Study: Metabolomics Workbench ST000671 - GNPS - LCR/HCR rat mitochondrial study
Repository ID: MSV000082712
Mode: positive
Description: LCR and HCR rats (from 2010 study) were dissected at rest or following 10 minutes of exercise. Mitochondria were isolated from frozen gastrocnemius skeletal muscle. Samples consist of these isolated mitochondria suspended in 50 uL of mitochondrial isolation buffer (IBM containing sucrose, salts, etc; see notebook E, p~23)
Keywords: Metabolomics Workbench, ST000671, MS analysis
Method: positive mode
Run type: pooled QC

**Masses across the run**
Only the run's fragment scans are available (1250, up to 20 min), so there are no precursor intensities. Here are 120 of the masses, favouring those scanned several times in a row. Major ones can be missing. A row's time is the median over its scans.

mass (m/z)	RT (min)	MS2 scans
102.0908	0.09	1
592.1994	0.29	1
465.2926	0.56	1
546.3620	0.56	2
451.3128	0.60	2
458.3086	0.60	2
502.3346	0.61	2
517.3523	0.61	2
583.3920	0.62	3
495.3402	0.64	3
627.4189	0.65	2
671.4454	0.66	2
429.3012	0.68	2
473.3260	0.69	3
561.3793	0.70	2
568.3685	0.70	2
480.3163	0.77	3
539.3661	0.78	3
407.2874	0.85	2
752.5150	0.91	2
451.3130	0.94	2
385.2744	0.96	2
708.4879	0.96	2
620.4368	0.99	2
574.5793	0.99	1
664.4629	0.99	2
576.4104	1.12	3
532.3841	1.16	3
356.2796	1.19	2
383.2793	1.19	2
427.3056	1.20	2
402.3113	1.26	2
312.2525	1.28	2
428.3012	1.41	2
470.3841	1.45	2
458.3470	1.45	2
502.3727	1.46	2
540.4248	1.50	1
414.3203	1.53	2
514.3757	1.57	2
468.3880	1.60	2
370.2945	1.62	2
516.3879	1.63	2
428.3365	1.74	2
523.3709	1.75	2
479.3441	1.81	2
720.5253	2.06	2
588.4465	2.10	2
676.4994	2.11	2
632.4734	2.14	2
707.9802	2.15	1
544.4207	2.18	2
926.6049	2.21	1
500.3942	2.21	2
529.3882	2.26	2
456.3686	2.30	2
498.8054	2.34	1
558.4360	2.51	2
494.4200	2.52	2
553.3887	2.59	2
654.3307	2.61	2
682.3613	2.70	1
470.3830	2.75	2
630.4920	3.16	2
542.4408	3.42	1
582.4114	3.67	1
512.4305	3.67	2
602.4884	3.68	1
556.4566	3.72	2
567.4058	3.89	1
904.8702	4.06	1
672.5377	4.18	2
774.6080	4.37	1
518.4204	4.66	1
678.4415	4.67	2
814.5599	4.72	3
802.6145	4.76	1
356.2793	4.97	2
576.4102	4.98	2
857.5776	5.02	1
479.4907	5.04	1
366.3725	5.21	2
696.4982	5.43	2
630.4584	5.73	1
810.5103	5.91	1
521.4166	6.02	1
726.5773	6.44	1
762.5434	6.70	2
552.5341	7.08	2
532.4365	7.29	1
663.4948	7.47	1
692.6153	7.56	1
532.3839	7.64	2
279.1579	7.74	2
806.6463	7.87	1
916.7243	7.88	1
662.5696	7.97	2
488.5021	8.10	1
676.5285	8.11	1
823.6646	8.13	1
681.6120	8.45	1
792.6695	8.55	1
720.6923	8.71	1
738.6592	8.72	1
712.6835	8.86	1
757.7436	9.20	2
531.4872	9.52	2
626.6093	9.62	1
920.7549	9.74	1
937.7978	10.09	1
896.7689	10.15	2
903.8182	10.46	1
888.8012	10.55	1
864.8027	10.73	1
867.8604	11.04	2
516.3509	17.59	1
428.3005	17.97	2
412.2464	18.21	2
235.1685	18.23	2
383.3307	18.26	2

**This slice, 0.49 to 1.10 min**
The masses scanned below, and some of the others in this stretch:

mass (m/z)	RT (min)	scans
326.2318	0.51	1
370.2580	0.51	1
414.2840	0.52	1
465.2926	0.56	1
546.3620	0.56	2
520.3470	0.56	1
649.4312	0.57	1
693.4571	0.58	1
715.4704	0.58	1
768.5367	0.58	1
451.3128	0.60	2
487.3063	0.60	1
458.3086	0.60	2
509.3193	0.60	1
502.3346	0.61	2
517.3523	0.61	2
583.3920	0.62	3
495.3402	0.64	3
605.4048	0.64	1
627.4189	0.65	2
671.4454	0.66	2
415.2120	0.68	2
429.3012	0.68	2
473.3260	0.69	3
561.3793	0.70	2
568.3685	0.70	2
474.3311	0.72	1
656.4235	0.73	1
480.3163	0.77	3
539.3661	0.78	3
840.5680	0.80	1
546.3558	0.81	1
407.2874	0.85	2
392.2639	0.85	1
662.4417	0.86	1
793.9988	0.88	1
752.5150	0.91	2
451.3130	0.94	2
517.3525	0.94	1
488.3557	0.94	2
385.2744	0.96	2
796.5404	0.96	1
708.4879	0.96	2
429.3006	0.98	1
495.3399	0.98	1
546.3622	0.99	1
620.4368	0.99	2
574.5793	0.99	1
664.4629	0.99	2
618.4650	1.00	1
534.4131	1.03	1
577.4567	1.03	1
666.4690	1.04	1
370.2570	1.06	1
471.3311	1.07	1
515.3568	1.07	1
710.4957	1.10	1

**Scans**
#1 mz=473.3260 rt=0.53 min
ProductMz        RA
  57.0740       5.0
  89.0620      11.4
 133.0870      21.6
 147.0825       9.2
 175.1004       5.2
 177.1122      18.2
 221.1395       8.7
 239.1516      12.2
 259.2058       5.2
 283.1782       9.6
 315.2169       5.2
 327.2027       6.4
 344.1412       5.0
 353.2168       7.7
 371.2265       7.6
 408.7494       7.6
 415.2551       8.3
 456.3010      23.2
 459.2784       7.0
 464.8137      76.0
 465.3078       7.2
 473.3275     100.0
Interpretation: Precursor loses NH3 to 456.3010. By mass alone: 133.0870 C6H13O3+. Often a marker: 133.0870 (polyethylene glycol unit); isomers are possible. No formula scored well. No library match.

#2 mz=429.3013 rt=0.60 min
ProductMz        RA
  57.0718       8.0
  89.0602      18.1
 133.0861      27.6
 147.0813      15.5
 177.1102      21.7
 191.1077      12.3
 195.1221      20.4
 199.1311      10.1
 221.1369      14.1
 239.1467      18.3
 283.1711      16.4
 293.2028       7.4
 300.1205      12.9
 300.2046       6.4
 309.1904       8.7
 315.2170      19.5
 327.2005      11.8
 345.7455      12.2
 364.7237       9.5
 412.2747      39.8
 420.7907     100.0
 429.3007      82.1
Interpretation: Precursor loses NH3 to 412.2747. By mass alone: 89.0602 C4H9O2+. Often a marker: 89.0602 (polyethylene glycol unit); isomers are possible. No formula scored well. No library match.

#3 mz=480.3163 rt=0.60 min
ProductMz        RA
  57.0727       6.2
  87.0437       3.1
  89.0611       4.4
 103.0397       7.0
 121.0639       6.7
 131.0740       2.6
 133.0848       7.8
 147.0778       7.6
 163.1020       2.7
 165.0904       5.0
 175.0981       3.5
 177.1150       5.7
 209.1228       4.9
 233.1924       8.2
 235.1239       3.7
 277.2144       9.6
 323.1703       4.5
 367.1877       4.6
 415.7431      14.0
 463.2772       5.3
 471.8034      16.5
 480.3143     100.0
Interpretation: By mass alone: 103.0397 C4H7O3+, 87.0437 C4H7O2+. No formula scored well. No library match.

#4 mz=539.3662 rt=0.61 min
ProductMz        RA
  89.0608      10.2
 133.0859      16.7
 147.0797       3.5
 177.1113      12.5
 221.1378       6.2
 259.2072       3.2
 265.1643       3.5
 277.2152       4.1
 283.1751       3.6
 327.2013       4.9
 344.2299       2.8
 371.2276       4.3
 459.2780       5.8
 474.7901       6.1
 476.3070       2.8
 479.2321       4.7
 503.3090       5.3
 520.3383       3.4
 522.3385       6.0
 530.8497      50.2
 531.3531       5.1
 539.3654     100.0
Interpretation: Precursor loses NH3 to 522.3385. By mass alone: 89.0608 C4H9O2+. Often a marker: 89.0608 (polyethylene glycol unit); isomers are possible. No formula scored well. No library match.

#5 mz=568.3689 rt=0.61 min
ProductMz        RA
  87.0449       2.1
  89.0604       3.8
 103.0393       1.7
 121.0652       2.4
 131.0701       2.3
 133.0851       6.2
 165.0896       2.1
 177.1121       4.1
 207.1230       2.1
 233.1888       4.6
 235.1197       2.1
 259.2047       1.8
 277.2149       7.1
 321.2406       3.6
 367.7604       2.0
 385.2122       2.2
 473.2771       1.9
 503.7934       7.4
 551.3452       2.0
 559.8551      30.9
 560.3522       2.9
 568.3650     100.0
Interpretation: By mass alone: 121.0652 C8H9O+, 103.0393 C4H7O3+, 89.0604 C4H9O2+, 87.0449 C4H7O2+. No formula scored well. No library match.

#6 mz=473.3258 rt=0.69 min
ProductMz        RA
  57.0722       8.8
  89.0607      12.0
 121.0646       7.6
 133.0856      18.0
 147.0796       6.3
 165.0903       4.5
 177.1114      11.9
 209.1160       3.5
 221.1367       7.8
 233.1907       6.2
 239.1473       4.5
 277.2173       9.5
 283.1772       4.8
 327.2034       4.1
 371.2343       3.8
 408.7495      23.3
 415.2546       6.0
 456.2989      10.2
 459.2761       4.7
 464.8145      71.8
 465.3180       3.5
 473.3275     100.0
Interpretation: Precursor loses NH3 to 456.2989. By mass alone: 89.0607 C4H9O2+. Often a marker: 89.0607 (polyethylene glycol unit); isomers are possible. No formula scored well. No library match.

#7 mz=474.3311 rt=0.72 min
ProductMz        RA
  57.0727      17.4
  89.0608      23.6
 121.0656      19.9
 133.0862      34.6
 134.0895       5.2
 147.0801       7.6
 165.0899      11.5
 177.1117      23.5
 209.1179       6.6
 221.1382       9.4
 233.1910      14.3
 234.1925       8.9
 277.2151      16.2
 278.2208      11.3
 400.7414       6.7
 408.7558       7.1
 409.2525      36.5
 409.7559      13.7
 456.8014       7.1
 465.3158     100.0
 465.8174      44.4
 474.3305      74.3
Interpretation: By mass alone: 121.0656 C8H9O+, 89.0608 C4H9O2+. Often a marker: 89.0608 (polyethylene glycol unit); isomers are possible. No formula scored well. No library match.

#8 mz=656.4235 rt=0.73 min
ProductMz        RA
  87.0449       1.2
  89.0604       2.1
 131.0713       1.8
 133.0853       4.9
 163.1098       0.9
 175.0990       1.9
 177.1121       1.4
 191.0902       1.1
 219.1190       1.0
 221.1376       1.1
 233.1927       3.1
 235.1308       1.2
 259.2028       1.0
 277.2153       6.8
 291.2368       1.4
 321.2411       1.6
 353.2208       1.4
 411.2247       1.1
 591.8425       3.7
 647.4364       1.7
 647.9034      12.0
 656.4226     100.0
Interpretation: By mass alone: 131.0713 C6H11O3+, 89.0604 C4H9O2+, 87.0449 C4H7O2+. Often a marker: 89.0604 (polyethylene glycol unit); isomers are possible. No formula scored well. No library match.

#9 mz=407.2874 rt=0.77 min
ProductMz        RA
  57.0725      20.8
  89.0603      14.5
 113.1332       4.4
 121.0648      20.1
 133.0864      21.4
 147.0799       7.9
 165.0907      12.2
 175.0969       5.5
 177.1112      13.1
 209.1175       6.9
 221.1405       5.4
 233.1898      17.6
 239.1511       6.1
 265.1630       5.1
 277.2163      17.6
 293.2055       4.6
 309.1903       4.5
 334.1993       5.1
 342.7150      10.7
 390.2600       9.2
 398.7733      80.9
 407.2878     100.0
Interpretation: Precursor loses NH3 to 390.2600. By mass alone: 133.0864 C6H13O3+, 113.1332 C8H17+, 89.0603 C4H9O2+. Often a marker: 133.0864 (polyethylene glycol unit), 89.0603 (polyethylene glycol unit); isomers are possible. No formula scored well. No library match.

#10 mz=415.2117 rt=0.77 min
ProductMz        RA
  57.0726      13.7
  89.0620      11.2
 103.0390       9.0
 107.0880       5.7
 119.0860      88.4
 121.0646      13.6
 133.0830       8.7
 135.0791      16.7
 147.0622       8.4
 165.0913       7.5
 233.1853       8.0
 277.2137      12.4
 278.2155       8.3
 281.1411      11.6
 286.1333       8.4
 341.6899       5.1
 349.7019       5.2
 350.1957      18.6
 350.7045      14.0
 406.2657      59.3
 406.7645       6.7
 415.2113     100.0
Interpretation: Best ion formula, uncertain: C24H31O6+. This scan alone may not settle the call.

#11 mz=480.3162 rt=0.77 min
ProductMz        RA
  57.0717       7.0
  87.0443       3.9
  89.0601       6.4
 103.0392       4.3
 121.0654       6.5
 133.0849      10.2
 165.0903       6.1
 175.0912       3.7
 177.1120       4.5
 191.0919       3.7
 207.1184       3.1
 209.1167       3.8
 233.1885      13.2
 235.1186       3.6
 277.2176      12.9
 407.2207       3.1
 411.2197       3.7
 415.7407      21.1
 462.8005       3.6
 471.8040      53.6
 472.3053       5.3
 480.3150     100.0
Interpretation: By mass alone: 121.0654 C8H9O+, 103.0392 C4H7O3+, 89.0601 C4H9O2+, 87.0443 C4H7O2+. No formula scored well. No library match.

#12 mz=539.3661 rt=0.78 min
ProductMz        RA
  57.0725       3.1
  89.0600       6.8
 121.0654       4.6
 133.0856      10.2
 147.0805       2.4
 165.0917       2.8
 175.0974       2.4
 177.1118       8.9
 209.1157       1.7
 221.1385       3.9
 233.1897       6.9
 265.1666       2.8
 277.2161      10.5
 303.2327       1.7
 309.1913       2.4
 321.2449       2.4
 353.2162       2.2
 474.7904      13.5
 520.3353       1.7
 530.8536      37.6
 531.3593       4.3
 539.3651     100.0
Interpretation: By mass alone: 121.0654 C8H9O+, 89.0600 C4H9O2+. Often a marker: 89.0600 (polyethylene glycol unit); isomers are possible. No formula scored well. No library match.

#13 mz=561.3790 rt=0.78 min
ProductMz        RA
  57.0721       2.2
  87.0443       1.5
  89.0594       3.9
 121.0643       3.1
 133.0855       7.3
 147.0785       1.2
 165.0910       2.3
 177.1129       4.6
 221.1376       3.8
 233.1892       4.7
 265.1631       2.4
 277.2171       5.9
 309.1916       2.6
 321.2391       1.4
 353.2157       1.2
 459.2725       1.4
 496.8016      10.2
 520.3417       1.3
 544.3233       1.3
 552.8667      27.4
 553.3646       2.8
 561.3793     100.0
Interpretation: By mass alone: 89.0594 C4H9O2+, 87.0443 C4H7O2+. No formula scored well. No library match.

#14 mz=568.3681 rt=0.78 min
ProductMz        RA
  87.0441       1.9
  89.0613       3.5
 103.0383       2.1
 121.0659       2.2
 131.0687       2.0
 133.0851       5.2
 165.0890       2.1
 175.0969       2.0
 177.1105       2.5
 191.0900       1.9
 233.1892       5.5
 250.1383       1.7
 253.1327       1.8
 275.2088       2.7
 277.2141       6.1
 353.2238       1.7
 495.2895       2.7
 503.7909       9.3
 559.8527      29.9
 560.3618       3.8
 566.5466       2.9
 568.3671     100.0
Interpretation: By mass alone: 121.0659 C8H9O+, 103.0383 C4H7O3+, 87.0441 C4H7O2+. No formula scored well. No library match.

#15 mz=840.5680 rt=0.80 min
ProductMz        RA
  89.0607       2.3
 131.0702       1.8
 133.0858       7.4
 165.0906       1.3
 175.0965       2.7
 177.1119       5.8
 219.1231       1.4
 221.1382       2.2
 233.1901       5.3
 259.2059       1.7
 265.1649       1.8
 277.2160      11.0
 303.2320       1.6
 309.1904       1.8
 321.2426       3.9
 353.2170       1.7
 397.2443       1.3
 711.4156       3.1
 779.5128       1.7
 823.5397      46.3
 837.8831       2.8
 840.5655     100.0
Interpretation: Precursor loses NH3 to 823.5397. Tentatively Triton X-100.14, CC(C)(C)CC(C)(C)c1ccc(OCCOCCOCCOCCOCCOCCOCCOCCOCCOCCOCCOCCOCCOCCO)cc1 (C42H78O15, [M+NH4]+).
Possible structures for C42H78O15 [M+NH4]+ (probability):
  Triton X-100.14, CC(C)(C)CC(C)(C)c1ccc(OCCOCCOCCOCCOCCOCCOCCOCCOCCOCCOCCOCCOCCOCCO)cc1 (59%)
  CCCCCCCCc1ccc(OCCOCCOCCOCCOCCOCCOCCOCCOCCOCCOCCOCCOCCOCCO)cc1 (6%)
  something else (35%)

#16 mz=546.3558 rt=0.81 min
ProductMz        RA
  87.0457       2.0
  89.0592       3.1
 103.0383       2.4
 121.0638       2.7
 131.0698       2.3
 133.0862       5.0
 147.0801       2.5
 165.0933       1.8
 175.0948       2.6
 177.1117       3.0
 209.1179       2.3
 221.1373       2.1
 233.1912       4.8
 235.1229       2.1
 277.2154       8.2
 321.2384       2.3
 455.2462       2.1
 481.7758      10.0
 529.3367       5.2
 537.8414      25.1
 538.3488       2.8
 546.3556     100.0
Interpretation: By mass alone: 103.0383 C4H7O3+, 89.0592 C4H9O2+. No formula scored well. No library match.

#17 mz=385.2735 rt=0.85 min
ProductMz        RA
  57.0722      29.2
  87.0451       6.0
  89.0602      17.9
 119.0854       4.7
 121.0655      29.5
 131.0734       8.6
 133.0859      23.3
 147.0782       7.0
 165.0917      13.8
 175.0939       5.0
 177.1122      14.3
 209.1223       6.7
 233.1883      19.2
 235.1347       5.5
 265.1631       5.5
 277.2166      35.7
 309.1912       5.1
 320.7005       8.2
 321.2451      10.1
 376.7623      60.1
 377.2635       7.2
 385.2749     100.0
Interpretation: Best ion formula, uncertain: C22H38FO4+.
Possible structures for C22H37FO4 [M+H]+ (probability):
  CC(C)(C)CC(C)(C)c1ccc(OCCOCCOCCOCCF)cc1 (in silico) (19%)
  something else (81%)

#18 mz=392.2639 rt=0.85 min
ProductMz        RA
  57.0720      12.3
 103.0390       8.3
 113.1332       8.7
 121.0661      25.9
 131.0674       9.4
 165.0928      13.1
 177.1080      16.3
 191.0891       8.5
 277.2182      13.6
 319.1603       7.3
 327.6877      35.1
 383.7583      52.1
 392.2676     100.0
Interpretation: By mass alone: 113.1332 C8H17+, 103.0390 C4H7O3+. No formula scored well. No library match.

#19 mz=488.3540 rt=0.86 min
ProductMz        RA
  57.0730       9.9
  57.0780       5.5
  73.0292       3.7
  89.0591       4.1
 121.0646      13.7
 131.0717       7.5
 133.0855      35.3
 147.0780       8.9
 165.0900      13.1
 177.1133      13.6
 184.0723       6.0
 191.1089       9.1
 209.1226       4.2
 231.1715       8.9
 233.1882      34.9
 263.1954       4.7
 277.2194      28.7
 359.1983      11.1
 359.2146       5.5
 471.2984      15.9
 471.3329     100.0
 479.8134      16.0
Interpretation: Tentatively CC(C)(C)CC(C)(C)c1ccc(OCCOCCOCCOCCOCCOCCO)cc1 (C26H46O7, [M+NH4]+). This scan alone may not settle the call.
Possible structures for C26H46O7 [M+NH4]+ (probability):
  CC(C)(C)CC(C)(C)c1ccc(OCCOCCOCCOCCOCCOCCO)cc1 (51%)
  something else (49%)

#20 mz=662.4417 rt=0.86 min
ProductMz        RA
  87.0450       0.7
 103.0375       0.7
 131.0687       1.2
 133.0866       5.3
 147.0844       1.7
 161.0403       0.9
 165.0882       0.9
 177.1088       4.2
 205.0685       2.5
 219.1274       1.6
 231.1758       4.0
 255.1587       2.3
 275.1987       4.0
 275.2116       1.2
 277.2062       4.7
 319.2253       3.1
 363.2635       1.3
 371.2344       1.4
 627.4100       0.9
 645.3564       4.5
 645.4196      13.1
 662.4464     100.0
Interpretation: Precursor loses NH3 to 645.4196. By mass alone: 133.0866 C6H13O3+, 87.0450 C4H7O2+. Often a marker: 133.0866 (polyethylene glycol unit); isomers are possible. No formula scored well. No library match.

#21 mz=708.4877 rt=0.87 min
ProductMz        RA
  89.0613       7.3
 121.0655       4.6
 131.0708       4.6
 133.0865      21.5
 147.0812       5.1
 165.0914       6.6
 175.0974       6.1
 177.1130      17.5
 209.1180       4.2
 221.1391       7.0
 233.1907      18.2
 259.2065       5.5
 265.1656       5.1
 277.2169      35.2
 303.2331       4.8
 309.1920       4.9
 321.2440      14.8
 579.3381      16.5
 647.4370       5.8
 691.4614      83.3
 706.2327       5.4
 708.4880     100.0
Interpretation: Precursor loses NH3 to 691.4614. Tentatively Octoxynol-11, CC(C)(C)CC(C)(C)c1ccc(OCCOCCOCCOCCOCCOCCOCCOCCOCCOCCOCCO)cc1 (C36H66O12, [M+NH4]+). Class: Benzene and substituted derivatives.
Possible structures for C36H66O12 [M+NH4]+ (probability):
  Octoxynol-11, CC(C)(C)CC(C)(C)c1ccc(OCCOCCOCCOCCOCCOCCOCCOCCOCCOCCOCCO)cc1 (56%)
  CCCCCCCCc1ccc(OCCOCCOCCOCCOCCOCCOCCOCCOCCOCCOCCO)cc1 (8%)
  something else (36%)

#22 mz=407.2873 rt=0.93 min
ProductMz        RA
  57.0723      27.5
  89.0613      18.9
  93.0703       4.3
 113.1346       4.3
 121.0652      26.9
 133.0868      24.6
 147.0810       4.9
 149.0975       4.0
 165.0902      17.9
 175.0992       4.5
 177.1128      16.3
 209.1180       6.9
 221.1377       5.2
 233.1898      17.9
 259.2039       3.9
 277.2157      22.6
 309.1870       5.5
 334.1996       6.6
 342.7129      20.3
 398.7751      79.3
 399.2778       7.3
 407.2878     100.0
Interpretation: By mass alone: 133.0868 C6H13O3+, 121.0652 C8H9O+, 93.0703 C7H9+. Often a marker: 133.0868 (polyethylene glycol unit); isomers are possible. No formula scored well. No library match.

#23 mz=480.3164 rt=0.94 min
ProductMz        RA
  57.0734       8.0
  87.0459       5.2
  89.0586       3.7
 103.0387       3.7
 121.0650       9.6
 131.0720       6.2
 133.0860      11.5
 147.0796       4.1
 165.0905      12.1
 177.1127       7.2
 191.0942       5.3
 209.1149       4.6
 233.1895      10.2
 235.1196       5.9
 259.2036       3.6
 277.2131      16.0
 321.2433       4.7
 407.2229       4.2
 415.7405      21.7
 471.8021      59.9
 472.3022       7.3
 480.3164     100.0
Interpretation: By mass alone: 103.0387 C4H7O3+. No formula scored well. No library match.

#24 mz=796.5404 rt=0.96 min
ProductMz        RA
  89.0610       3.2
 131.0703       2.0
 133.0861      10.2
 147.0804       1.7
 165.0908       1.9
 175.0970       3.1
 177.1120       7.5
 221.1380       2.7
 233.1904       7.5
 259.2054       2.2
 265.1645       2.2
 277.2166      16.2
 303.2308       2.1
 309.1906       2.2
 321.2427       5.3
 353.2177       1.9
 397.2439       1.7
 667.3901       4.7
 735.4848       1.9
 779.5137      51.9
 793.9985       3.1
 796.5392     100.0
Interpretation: Precursor loses NH3 to 779.5137. Tentatively Triton X-100.13, CC(C)(C)CC(C)(C)c1ccc(OCCOCCOCCOCCOCCOCCOCCOCCOCCOCCOCCOCCOCCO)cc1 (C40H74O14, [M+NH4]+).
Possible structures for C40H74O14 [M+NH4]+ (probability):
  Triton X-100.13, CC(C)(C)CC(C)(C)c1ccc(OCCOCCOCCOCCOCCOCCOCCOCCOCCOCCOCCOCCOCCO)cc1 (66%)
  something else (34%)

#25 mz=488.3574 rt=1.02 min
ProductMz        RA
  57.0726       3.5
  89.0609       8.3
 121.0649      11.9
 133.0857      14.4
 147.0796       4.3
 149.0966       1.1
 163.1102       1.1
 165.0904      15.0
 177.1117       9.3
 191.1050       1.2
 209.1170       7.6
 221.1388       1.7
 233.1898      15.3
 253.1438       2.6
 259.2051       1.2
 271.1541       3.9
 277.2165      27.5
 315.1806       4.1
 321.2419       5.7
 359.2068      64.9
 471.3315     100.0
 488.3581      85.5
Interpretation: Precursor loses NH3 to 471.3315. Tentatively CC(C)(C)CC(C)(C)c1ccc(OCCOCCOCCOCCOCCOCCO)cc1 or a related isomer (C26H46O7, [M+NH4]+). Class: Benzene and substituted derivatives.
Possible structures for C26H46O7 [M+NH4]+ (probability):
  CC(C)(C)CC(C)(C)c1ccc(OCCOCCOCCOCCOCCOCCO)cc1 (46%)
  something else (54%)

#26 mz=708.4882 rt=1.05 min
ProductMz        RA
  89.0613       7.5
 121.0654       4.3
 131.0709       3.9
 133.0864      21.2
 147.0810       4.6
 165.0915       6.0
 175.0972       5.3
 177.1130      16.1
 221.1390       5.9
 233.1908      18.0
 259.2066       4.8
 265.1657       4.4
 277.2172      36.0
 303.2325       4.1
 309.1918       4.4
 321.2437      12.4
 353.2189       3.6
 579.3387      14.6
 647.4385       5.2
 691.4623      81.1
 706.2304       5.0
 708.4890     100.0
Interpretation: Precursor loses NH3 to 691.4623. Tentatively Octoxynol-11, CC(C)(C)CC(C)(C)c1ccc(OCCOCCOCCOCCOCCOCCOCCOCCOCCOCCOCCO)cc1 (C36H66O12, [M+NH4]+). Class: Benzene and substituted derivatives.
Possible structures for C36H66O12 [M+NH4]+ (probability):
  Octoxynol-11, CC(C)(C)CC(C)(C)c1ccc(OCCOCCOCCOCCOCCOCCOCCOCCOCCOCCOCCO)cc1 (56%)
  CCCCCCCCc1ccc(OCCOCCOCCOCCOCCOCCOCCOCCOCCOCCOCCO)cc1 (8%)
  something else (36%)

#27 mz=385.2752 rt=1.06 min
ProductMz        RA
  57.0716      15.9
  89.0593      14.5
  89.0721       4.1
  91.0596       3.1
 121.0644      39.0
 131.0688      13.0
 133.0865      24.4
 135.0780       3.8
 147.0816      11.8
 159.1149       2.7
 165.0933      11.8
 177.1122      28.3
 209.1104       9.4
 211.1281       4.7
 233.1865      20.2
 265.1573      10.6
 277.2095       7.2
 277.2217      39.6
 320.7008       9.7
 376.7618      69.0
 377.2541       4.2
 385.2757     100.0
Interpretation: By mass alone: 133.0865 C6H13O3+, 89.0593 C4H9O2+. Often a marker: 133.0865 (polyethylene glycol unit), 89.0593 (polyethylene glycol unit); isomers are possible. No formula scored well. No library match.

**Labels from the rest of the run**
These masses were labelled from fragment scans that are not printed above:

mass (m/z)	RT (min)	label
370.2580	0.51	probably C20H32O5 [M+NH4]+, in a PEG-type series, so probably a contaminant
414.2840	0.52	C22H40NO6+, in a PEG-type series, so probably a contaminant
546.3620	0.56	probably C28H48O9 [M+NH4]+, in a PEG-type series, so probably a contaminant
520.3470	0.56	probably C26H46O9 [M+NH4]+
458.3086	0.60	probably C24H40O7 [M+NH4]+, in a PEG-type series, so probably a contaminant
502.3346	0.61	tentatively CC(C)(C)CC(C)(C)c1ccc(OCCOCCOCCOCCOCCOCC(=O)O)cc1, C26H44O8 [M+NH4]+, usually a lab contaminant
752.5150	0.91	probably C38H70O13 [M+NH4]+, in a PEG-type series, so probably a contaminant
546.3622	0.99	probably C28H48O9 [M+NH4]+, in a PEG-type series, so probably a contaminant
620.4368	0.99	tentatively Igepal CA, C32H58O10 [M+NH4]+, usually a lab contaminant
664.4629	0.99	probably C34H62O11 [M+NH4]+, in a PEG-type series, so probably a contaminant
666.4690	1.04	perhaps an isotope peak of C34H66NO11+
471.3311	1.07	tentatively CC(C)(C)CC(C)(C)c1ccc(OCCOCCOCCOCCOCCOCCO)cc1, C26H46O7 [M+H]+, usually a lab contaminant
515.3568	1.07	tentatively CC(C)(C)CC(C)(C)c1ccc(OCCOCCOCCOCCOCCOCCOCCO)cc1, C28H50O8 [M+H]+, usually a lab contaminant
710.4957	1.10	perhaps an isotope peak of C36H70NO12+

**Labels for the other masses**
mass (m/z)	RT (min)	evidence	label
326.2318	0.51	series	probably an ethoxylated polymer, one of a series with steps of C2H4O
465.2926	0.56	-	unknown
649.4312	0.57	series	probably an ethoxylated polymer, one of a series with steps of C2H4O
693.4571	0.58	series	probably an ethoxylated polymer, one of a series with steps of C2H4O
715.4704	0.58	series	probably an ethoxylated polymer, one of a series with steps of C2H4O
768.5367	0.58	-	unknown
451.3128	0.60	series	probably an ethoxylated polymer, one of a series with steps of C2H4O
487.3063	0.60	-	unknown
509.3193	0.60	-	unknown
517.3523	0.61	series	probably an ethoxylated polymer, one of a series with steps of C2H4O
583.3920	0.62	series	probably an ethoxylated polymer, one of a series with steps of C2H4O
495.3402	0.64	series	probably an ethoxylated polymer, one of a series with steps of C2H4O
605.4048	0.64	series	probably an ethoxylated polymer, one of a series with steps of C2H4O
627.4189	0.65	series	probably an ethoxylated polymer, one of a series with steps of C2H4O
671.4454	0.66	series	probably an ethoxylated polymer, one of a series with steps of C2H4O
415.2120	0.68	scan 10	tentatively C24H31O6+
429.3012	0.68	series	probably an ethoxylated polymer, one of a series with steps of C2H4O
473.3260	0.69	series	probably an ethoxylated polymer, one of a series with steps of C2H4O
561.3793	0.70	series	probably an ethoxylated polymer, one of a series with steps of C2H4O
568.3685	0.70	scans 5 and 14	unknown
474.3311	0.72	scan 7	unknown
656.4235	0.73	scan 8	unknown
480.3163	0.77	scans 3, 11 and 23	unknown
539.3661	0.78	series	probably an ethoxylated polymer, one of a series with steps of C2H4O
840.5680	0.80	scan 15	tentatively Triton X-100.14, C42H78O15 [M+NH4]+, usually a lab contaminant
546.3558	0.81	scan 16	unknown
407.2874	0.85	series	probably an ethoxylated polymer, one of a series with steps of C2H4O
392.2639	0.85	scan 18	unknown
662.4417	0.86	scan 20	unknown
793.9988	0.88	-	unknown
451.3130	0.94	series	probably an ethoxylated polymer, one of a series with steps of C2H4O
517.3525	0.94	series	probably an ethoxylated polymer, one of a series with steps of C2H4O
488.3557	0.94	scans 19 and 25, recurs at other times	tentatively CC(C)(C)CC(C)(C)c1ccc(OCCOCCOCCOCCOCCOCCO)cc1, C26H46O7 [M+NH4]+, usually a lab contaminant (perhaps background, or a peak's tail)
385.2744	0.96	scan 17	tentatively C22H38FO4+, in a PEG-type series, so probably a contaminant
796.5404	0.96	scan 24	tentatively Triton X-100.13, C40H74O14 [M+NH4]+, usually a lab contaminant
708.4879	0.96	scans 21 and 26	tentatively Octoxynol-11, C36H66O12 [M+NH4]+, usually a lab contaminant
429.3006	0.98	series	probably an ethoxylated polymer, one of a series with steps of C2H4O
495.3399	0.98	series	probably an ethoxylated polymer, one of a series with steps of C2H4O
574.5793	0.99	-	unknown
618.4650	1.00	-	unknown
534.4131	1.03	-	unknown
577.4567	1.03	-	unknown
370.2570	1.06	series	probably an ethoxylated polymer, one of a series with steps of C2H4O